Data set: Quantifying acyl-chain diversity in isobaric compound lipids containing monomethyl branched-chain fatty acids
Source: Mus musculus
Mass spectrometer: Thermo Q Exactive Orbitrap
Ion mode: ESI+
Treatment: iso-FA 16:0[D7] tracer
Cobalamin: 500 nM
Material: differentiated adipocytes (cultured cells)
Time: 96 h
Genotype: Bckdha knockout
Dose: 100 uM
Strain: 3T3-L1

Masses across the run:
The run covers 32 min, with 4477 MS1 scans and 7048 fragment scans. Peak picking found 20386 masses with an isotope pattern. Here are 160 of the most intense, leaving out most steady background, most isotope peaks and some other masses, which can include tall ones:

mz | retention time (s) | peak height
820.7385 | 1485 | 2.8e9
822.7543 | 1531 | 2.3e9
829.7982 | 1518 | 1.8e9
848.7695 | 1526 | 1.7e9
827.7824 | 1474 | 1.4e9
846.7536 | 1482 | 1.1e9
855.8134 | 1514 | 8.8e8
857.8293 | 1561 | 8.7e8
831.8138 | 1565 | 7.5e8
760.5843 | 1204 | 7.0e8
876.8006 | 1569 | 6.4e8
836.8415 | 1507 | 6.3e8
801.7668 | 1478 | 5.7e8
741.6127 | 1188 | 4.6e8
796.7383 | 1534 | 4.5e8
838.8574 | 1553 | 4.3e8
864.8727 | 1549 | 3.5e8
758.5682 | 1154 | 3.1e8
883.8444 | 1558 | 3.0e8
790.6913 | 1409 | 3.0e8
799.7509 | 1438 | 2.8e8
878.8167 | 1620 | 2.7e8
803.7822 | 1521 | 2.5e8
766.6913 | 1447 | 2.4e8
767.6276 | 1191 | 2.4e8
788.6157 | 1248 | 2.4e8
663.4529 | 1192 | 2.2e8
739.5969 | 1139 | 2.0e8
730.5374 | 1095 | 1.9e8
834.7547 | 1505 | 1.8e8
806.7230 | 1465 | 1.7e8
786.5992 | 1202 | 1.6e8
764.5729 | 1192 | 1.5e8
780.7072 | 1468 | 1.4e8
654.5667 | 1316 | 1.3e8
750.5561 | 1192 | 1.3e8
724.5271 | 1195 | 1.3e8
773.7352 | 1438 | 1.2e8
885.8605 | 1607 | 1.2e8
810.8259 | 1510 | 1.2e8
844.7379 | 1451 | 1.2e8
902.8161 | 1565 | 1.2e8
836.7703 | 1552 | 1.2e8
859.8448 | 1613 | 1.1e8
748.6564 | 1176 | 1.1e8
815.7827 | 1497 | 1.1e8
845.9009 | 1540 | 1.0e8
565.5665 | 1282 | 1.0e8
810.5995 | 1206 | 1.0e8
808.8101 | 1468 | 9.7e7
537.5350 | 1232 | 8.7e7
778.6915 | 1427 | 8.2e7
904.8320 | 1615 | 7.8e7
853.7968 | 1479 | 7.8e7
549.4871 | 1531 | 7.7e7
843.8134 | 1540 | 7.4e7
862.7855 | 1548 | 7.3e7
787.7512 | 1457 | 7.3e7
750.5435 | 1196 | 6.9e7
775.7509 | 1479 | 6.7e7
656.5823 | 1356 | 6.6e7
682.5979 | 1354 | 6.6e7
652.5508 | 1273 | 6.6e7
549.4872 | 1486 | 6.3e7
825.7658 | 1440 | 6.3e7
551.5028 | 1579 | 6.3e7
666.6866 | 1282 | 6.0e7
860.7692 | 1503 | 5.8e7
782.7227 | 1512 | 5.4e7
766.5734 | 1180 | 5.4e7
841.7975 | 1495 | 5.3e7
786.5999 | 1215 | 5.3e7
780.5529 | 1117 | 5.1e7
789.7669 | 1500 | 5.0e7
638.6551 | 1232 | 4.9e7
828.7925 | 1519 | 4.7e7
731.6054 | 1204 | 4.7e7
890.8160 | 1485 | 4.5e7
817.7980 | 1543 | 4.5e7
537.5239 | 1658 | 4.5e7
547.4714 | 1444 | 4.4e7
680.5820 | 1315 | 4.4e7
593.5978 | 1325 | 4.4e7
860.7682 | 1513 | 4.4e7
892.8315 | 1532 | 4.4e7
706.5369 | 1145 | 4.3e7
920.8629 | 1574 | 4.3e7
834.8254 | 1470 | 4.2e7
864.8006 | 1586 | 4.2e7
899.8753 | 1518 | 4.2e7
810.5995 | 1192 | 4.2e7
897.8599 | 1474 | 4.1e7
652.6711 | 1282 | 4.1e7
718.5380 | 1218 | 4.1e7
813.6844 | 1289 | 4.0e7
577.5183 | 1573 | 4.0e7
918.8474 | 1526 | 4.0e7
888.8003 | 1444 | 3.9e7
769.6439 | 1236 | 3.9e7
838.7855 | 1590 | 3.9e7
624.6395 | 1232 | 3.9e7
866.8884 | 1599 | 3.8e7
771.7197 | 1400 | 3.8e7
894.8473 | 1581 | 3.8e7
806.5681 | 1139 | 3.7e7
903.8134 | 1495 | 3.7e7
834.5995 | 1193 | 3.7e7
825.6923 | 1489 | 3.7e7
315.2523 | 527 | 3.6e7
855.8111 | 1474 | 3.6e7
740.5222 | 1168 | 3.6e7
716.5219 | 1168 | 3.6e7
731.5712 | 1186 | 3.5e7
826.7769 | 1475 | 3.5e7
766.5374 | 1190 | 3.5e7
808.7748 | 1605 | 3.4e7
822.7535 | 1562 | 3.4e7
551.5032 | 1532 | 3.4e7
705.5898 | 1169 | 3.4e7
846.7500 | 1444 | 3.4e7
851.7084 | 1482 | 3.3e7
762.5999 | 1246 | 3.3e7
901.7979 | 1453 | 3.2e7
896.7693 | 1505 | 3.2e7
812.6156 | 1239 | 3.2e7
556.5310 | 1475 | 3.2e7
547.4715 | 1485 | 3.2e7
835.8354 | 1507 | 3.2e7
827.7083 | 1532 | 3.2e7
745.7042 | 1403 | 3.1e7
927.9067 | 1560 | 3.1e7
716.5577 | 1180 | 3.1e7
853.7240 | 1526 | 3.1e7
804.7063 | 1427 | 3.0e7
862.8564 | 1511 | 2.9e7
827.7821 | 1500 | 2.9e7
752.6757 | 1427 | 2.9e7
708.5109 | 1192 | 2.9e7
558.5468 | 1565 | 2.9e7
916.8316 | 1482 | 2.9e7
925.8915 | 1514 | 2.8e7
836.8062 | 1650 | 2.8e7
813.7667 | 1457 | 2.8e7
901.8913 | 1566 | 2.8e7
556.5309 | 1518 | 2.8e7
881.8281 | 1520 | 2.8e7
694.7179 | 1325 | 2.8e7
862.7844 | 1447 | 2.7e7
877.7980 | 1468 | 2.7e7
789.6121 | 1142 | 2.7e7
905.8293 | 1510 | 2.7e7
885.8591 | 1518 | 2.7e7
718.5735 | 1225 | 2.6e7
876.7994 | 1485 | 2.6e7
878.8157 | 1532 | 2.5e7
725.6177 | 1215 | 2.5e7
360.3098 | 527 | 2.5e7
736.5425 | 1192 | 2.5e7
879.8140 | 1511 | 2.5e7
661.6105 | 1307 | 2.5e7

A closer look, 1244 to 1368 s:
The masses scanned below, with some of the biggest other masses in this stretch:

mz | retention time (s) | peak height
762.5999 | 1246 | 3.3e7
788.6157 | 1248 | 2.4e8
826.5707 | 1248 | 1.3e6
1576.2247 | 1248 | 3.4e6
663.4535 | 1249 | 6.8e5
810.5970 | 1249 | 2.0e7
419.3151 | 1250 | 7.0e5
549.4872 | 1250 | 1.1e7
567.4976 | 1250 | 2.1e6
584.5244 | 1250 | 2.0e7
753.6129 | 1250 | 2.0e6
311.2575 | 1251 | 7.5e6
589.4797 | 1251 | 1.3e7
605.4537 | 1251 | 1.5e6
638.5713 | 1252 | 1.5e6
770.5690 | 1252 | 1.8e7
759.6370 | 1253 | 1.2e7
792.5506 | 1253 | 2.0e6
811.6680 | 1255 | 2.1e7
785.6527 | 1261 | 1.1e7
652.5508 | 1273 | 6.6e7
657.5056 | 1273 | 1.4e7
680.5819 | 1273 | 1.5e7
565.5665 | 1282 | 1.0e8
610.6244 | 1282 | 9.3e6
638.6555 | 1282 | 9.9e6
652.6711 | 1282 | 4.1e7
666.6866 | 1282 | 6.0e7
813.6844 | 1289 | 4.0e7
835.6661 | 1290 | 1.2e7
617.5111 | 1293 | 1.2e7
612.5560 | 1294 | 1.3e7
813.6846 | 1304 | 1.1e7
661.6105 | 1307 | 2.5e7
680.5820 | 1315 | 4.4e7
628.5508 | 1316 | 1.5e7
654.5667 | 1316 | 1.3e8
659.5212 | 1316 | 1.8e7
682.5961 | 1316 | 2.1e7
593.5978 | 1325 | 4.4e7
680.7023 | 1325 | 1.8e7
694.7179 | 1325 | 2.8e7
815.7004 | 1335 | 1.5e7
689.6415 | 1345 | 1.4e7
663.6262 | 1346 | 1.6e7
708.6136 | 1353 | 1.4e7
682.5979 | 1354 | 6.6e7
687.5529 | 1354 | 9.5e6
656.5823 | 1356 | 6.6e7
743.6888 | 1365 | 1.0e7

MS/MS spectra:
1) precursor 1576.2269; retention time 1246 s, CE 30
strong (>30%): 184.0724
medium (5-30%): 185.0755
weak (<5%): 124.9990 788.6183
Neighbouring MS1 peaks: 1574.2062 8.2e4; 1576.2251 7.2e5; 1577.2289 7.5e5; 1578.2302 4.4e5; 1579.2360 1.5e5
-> Tentatively the lipid PC 36:1 (C44H86NO8P, [2M+H]+). Another ion of the same compound would help confirm this.
Peaks:
- 184.0724: C5H15NO4P+

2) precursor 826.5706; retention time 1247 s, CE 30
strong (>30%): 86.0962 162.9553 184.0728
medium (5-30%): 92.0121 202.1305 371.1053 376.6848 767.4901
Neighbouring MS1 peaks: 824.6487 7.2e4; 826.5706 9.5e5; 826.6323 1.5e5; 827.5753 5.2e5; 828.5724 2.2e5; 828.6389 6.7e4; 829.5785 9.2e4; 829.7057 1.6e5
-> Comes out with scan 1, and together they fit one molecule, C44H86NO8P, as [2M+H]+ there and [M+K]+ here. Probably PC 36:1, C44H86NO8P, as [M+K]+. Another ion of the same compound would help confirm this.
Peaks:
- 86.0962: C5H12N+
- 162.9553: C2H5KO4P+

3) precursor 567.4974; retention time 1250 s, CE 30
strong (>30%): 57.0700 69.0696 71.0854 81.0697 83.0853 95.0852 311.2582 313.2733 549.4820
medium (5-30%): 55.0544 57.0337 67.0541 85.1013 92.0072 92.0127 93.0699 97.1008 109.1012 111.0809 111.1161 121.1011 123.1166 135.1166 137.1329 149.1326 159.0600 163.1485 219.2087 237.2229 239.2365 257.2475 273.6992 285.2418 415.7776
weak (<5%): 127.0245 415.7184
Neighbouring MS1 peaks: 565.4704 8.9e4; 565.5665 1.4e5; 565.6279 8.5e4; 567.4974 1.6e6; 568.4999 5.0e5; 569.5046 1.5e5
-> Likely formula C35H66O5 ([M+H]+, ion C35H67O5+). Class: Glycerolipids.
Peaks:
- 55.0544: C4H7+
- 57.0337: C3H5O+
- 57.0700: C4H9+
- 67.0541: C5H7+
- 69.0696: C5H9+
- 71.0854: C5H11+
- 81.0697: C6H9+
- 83.0853: C6H11+
- 85.1013: C6H13+
- 93.0699: C7H9+
- 95.0852: C7H11+
- 97.1008: C7H13+
- 109.1012: C8H13+
- 111.0809: C7H11O+
- 111.1161: C8H15+
- 121.1011: C9H13+
- 123.1166: C9H15+
- 135.1166: C10H15+
- 137.1329: C10H17+
- 149.1326: C11H17+
- 163.1485: C12H19+
- 239.2365: C16H31O+
- 257.2475: C16H33O2+
- 285.2418: C17H33O3+
- 311.2582: C19H35O3+
- 313.2733: C19H37O3+

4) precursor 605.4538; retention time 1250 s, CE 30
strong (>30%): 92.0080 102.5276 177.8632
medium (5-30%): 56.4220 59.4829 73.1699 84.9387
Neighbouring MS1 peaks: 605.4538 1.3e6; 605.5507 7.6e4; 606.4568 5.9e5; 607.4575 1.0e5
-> Appears at about the same time as scan 3, and together they fit one molecule, C35H66O5, as [M+H]+ there and [M+K]+ here. The ion is then C35H66KO5+.

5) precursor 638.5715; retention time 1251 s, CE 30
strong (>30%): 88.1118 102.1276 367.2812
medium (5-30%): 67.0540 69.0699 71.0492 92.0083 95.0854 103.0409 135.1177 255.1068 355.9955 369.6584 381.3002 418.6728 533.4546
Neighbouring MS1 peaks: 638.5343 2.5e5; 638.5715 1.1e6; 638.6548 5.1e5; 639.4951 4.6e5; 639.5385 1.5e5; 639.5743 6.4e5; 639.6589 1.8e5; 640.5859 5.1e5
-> Tentative composition C39H76NO5+.
Peaks:
- 67.0540: C5H7+
- 69.0699: C5H9+
- 71.0492: C4H7O+
- 95.0854: C7H11+
- 381.3002: C23H41O4+

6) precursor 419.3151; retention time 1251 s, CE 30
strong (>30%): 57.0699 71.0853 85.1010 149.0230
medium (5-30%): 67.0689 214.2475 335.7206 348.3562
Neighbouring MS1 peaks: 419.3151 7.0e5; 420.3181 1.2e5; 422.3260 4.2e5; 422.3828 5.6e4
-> Likely formula C26H42O4 ([M+H]+, ion C26H43O4+).
Peaks:
- 57.0699: C4H9+
- 71.0853: C5H11+
- 85.1010: C6H13+
- 149.0230: C8H5O3+

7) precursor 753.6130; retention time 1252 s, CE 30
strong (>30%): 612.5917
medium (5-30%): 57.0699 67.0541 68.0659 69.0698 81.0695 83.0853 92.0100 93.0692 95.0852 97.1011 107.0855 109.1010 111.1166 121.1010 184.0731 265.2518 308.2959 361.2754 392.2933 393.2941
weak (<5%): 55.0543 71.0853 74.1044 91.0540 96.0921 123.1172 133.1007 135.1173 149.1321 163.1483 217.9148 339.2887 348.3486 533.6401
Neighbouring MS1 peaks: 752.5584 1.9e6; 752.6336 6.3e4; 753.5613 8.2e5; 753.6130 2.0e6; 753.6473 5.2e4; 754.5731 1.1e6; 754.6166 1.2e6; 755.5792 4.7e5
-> Mass differences fit C2H8NO4P to 612.5917. By mass alone: 121.1010 C9H13+, 111.1166 C8H15+, 109.1010 C8H13+, 107.0855 C8H11+, 97.1011 C7H13+, 95.0852 C7H11+, 93.0692 C7H9+, 83.0853 C6H11+, 81.0695 C6H9+, 69.0698 C5H9+, 67.0541 C5H7+, 57.0699 C4H9+. Formula candidates: C47H81N2O5+, score 0.18.

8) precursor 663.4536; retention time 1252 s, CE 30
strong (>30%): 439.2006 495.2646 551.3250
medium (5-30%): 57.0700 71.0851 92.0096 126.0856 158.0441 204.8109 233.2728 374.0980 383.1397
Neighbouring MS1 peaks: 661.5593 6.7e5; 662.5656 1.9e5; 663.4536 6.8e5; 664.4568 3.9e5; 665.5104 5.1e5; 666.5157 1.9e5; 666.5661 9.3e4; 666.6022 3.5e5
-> [M+H]+ of C42H63O4P; probably Tris(2,4-di-tert-butylphenyl)phosphate, CC(C)(C)c1ccc(OP(=O)(Oc2ccc(C(C)(C)C)cc2C(C)(C)C)Oc2ccc(C(C)(C)C)cc2C(C)(C)C)c(C(C)(C)C)c1 or a near isomer.
Peaks:
- 57.0700: C4H9+
- 71.0851: C5H11+
- 383.1397: C22H24O4P+
- 439.2006: C26H32O4P+
- 495.2646: C30H40O4P+
- 551.3250: C34H48O4P+
Ranked candidates for C42H63O4P [M+H]+:
- Tris(2,4-di-tert-butylphenyl)phosphate, CC(C)(C)c1ccc(OP(=O)(Oc2ccc(C(C)(C)C)cc2C(C)(C)C)Oc2ccc(C(C)(C)C)cc2C(C)(C)C)c(C(C)(C)C)c1, p=41%
- tris(3,5-ditert-butylphenyl) phosphate, CC(C)(C)c1cc(OP(=O)(Oc2cc(C(C)(C)C)cc(C(C)(C)C)c2)Oc2cc(C(C)(C)C)cc(C(C)(C)C)c2)cc(C(C)(C)C)c1, p=3%
- not listed, p=56%

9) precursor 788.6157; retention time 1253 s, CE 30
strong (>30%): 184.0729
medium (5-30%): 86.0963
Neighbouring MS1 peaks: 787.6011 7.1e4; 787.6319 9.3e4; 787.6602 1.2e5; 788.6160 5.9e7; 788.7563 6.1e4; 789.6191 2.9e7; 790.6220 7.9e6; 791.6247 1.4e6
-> Comes out with scan 2, and together they fit one molecule, C44H86NO8P, as [M+K]+ there and [M+H]+ here. [M+H]+ of PC 36:1, C44H86NO8P.
Peaks:
- 86.0963: C5H12N+
- 184.0729: C5H15NO4P+

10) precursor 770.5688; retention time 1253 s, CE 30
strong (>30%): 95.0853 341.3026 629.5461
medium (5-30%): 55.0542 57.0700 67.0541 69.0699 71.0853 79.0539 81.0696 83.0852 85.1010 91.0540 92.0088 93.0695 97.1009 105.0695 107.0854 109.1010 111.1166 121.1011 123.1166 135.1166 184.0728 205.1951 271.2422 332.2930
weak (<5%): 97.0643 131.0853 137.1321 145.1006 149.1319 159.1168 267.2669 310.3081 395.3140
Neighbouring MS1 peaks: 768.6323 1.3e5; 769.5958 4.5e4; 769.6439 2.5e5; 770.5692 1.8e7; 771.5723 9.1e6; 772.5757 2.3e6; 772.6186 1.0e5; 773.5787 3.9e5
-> Ion formula C43H81NO8P+; adduct and structure open.
Peaks:
- 55.0542: C4H7+
- 57.0700: C4H9+
- 67.0541: C5H7+
- 69.0699: C5H9+
- 71.0853: C5H11+
- 79.0539: C6H7+
- 81.0696: C6H9+
- 83.0852: C6H11+
- 85.1010: C6H13+
- 91.0540: C7H7+
- 93.0695: C7H9+
- 95.0853: C7H11+
- 97.0643: C6H9O+
- 97.1009: C7H13+
- 105.0695: C8H9+
- 107.0854: C8H11+
- 109.1010: C8H13+
- 111.1166: C8H15+
- 121.1011: C9H13+
- 123.1166: C9H15+
- 135.1166: C10H15+
- 159.1168: C12H15+
- 184.0728: C5H15NO4P+
- 205.1951: C15H25+
- 271.2422: C20H31+
- 332.2930: C22H38NO+

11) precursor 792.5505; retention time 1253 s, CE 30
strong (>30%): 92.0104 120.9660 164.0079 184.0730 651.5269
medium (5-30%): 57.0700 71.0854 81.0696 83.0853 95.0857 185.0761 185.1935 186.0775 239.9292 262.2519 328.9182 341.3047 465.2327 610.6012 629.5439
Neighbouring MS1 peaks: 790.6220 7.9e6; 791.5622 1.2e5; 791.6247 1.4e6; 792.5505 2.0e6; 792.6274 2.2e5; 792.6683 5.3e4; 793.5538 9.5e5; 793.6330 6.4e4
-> Ion formula C43H80NNaO8P+; adduct and structure open.
Peaks:
- 57.0700: C4H9+
- 71.0854: C5H11+
- 81.0696: C6H9+
- 83.0853: C6H11+
- 92.0104: C3H3NNaO+
- 95.0857: C7H11+
- 164.0079: C2H8NNaO4P+
- 262.2519: C18H32N+
- 341.3047: C21H41O3+
- 629.5439: C39H74NaO4+

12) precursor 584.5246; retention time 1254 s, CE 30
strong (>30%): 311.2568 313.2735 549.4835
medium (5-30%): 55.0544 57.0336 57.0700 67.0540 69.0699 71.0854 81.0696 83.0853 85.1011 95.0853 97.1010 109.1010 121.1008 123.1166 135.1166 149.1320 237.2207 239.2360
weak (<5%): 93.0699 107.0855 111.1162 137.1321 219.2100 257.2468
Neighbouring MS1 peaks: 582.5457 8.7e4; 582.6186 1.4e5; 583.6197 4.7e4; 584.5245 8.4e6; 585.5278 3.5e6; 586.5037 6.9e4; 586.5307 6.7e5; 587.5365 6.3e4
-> Appears at about the same time as scan 3, and the two masses fit one molecule, C35H66O5, as [M+H]+ there and [M+NH4]+ here. diacylglycerol; DG 16:0_16:1; C35H66O5; [M+NH4]+.
Peaks:
- 55.0544: C4H7+
- 57.0336: C3H5O+
- 57.0700: C4H9+
- 67.0540: C5H7+
- 69.0699: C5H9+
- 71.0854: C5H11+
- 81.0696: C6H9+
- 83.0853: C6H11+
- 85.1011: C6H13+
- 93.0699: C7H9+
- 95.0853: C7H11+
- 97.1010: C7H13+
- 109.1010: C8H13+
- 111.1162: C8H15+
- 121.1008: C9H13+
- 123.1166: C9H15+
- 135.1166: C10H15+
- 149.1320: C11H17+
- 237.2207: C16H29O+
- 239.2360: C16H31O+
- 311.2568: C19H35O3+
- 313.2735: C19H37O3+

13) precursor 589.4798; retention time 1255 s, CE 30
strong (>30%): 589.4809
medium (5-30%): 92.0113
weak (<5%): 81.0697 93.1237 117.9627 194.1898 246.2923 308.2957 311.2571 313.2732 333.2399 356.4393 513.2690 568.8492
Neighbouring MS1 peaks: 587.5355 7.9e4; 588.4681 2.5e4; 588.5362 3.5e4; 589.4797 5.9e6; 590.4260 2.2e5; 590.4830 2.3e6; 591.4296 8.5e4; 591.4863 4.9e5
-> Comes out with scan 12, and together they fit one molecule, C35H66O5, as [M+NH4]+ there and [M+Na]+ here. So this ion is probably C35H66NaO5+.

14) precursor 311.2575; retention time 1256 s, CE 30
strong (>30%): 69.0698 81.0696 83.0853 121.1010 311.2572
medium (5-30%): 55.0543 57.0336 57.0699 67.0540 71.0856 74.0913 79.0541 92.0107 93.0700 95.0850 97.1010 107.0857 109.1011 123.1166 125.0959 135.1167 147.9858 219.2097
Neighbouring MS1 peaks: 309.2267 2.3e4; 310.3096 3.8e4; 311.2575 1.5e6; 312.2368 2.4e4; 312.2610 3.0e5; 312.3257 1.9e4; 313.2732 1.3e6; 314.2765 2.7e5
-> Appears at about the same time as scan 12, which has this ion among its fragments, so it may be a piece formed before the scan. Going by this scan only: Ion formula C19H35O3+; adduct and structure open. Class: Glycerolipids.
Peaks:
- 55.0543: C4H7+
- 57.0336: C3H5O+
- 57.0699: C4H9+
- 67.0540: C5H7+
- 69.0698: C5H9+
- 71.0856: C5H11+
- 79.0541: C6H7+
- 81.0696: C6H9+
- 83.0853: C6H11+
- 93.0700: C7H9+
- 95.0850: C7H11+
- 97.1010: C7H13+
- 107.0857: C8H11+
- 109.1011: C8H13+
- 121.1010: C9H13+
- 123.1166: C9H15+
- 125.0959: C8H13O+
- 135.1167: C10H15+
- 219.2097: C16H27+ (loss of C3H8O3)
- 311.2572: precursor

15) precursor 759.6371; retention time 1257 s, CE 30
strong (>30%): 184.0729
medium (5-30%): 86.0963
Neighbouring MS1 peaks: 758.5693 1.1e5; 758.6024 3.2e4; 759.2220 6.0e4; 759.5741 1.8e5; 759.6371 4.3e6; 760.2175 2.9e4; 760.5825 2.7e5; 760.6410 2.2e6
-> Likely formula C43H87N2O6P ([M+H]+, ion C43H88N2O6P+). Class: Sphingolipids.
Peaks:
- 86.0963: C5H12N+
- 184.0729: C5H15NO4P+

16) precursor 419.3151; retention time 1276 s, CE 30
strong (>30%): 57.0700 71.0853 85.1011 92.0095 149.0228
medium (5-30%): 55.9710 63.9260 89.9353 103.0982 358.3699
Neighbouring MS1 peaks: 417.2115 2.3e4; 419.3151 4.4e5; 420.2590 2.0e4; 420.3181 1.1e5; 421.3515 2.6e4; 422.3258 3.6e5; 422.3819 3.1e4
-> Likely formula C26H42O4 ([M+H]+, ion C26H43O4+).
Peaks:
- 57.0700: C4H9+
- 71.0853: C5H11+
- 85.1011: C6H13+
- 149.0228: C8H5O3+

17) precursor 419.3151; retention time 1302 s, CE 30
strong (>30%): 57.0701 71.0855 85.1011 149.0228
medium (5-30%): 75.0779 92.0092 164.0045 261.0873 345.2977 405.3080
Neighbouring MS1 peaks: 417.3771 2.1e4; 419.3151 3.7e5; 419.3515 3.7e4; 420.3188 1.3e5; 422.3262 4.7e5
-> Likely formula C26H42O4 ([M+H]+, ion C26H43O4+). Class: Benzene and substituted derivatives.
Peaks:
- 57.0701: C4H9+
- 71.0855: C5H11+
- 85.1011: C6H13+
- 149.0228: C8H5O3+

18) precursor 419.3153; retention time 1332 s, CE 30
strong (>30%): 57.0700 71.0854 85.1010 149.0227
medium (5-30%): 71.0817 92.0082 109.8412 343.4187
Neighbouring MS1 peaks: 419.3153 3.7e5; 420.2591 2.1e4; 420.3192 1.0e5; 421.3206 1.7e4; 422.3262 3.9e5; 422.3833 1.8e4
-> Likely formula C26H42O4 ([M+H]+, ion C26H43O4+).
Peaks:
- 57.0700: C4H9+
- 71.0854: C5H11+
- 85.1010: C6H13+
- 149.0227: C8H5O3+

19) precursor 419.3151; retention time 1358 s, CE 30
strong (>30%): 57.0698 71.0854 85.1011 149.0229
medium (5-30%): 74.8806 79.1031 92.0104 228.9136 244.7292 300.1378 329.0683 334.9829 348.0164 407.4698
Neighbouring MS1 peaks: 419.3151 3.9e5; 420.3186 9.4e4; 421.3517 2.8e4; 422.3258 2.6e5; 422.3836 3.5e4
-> Likely formula C26H42O4 ([M+H]+, ion C26H43O4+).
Peaks:
- 57.0698: C4H9+
- 71.0854: C5H11+
- 85.1011: C6H13+
- 149.0229: C8H5O3+

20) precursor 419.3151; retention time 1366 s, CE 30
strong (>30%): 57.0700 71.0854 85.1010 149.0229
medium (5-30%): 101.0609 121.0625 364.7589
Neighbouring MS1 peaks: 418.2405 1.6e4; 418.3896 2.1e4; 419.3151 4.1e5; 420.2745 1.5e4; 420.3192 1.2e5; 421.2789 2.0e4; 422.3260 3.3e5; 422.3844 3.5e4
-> Ion formula C26H43O4+; adduct and structure open.
Peaks:
- 57.0700: C4H9+
- 71.0854: C5H11+
- 85.1010: C6H13+
- 149.0229: C8H5O3+

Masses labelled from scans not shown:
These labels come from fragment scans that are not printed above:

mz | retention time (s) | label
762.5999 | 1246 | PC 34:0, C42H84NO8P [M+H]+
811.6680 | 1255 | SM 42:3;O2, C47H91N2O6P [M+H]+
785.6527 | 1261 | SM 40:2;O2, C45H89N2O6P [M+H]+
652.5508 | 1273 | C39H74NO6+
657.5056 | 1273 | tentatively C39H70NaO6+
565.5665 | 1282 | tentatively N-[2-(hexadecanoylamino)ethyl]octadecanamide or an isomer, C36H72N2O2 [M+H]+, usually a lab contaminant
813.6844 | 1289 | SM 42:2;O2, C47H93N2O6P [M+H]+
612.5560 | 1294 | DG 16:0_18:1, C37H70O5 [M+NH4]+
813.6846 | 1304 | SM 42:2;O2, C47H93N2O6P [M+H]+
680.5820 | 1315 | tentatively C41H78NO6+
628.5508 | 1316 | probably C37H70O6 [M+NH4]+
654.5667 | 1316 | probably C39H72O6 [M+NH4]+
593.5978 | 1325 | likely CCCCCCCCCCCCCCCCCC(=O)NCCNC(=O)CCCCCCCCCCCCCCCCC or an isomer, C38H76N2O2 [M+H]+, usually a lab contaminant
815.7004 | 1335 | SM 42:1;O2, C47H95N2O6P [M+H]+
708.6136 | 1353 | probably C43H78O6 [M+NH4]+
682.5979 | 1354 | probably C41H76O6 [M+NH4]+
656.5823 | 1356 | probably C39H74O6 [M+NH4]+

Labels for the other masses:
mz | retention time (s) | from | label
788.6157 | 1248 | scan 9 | PC 36:1, C44H86NO8P [M+H]+
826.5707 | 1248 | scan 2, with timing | probably [M+K]+ of the molecule that gives 788.6157 (PC 36:1)
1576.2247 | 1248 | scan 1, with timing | probably [2M+H]+ of the molecule that gives 788.6157 (PC 36:1)
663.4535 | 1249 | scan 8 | likely Tris(2,4-di-tert-butylphenyl)phosphate or an isomer, C42H63O4P [M+H]+, usually a lab contaminant
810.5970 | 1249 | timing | probably [M+Na]+ of the molecule that gives 788.6157 (PC 36:1)
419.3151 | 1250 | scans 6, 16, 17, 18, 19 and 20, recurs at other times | probably C26H42O4 [M+H]+ (perhaps background, or a peak's tail)
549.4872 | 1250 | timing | probably [M+H-H2O]+ of the molecule that gives 584.5244 (DG 16:0_16:1)
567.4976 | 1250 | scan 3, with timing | probably [M+H]+ of the molecule that gives 584.5244 (DG 16:0_16:1)
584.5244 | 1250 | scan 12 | DG 16:0_16:1, C35H66O5 [M+NH4]+
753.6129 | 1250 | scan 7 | unknown
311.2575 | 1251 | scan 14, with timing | C19H35O3+, probably an in-source fragment of the molecule that gives 584.5244 (DG 16:0_16:1)
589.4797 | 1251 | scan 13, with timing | probably [M+Na]+ of the molecule that gives 584.5244 (DG 16:0_16:1)
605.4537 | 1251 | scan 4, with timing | probably [M+K]+ of the molecule that gives 584.5244 (DG 16:0_16:1)
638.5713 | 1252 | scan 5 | tentatively C39H76NO5+
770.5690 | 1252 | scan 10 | C43H81NO8P+
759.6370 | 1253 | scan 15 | probably C43H87N2O6P [M+H]+
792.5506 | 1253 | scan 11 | C43H80NNaO8P+
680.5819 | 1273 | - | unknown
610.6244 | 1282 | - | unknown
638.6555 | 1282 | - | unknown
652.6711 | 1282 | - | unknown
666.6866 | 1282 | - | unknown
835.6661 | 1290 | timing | probably [M+Na]+ of the molecule that gives 813.6844 (SM 42:2;O2)
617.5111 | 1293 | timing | probably [M+Na]+ of the molecule that gives 612.5560 (DG 16:0_18:1)
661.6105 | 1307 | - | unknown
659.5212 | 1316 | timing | probably [M+Na]+ of the molecule that gives 654.5667 (C39H72O6)
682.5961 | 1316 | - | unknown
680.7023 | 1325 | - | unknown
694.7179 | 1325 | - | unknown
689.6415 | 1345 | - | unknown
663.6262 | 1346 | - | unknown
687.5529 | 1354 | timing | probably [M+Na]+ of the molecule that gives 682.5979 (C41H76O6)
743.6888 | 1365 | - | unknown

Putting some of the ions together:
- At 1248 s, 4 masses probably come from one molecule, PC 36:1 (C44H86NO8P): 788.6157 [M+H]+, 810.5970 [M+Na]+, 826.5707 [M+K]+ and 1576.2247 [2M+H]+.
- At 1250 s, 6 masses probably come from one molecule, DG 16:0_16:1 (C35H66O5): 584.5244 [M+NH4]+, 567.4976 [M+H]+, 589.4797 [M+Na]+, 605.4537 [M+K]+, 549.4872 [M+H-H2O]+ and 311.2575 fragment.
- At 1289 s, 2 masses probably come from one molecule, SM 42:2;O2 (C47H93N2O6P): 813.6844 [M+H]+ and 835.6661 [M+Na]+.
- At 1294 s, 2 masses probably come from one molecule, DG 16:0_18:1 (C37H70O5): 612.5560 [M+NH4]+ and 617.5111 [M+Na]+.
- At 1316 s, 2 masses probably come from one molecule, C39H72O6: 654.5667 [M+NH4]+ and 659.5212 [M+Na]+.
- At 1354 s, 2 masses probably come from one molecule, C41H76O6: 682.5979 [M+NH4]+ and 687.5529 [M+Na]+.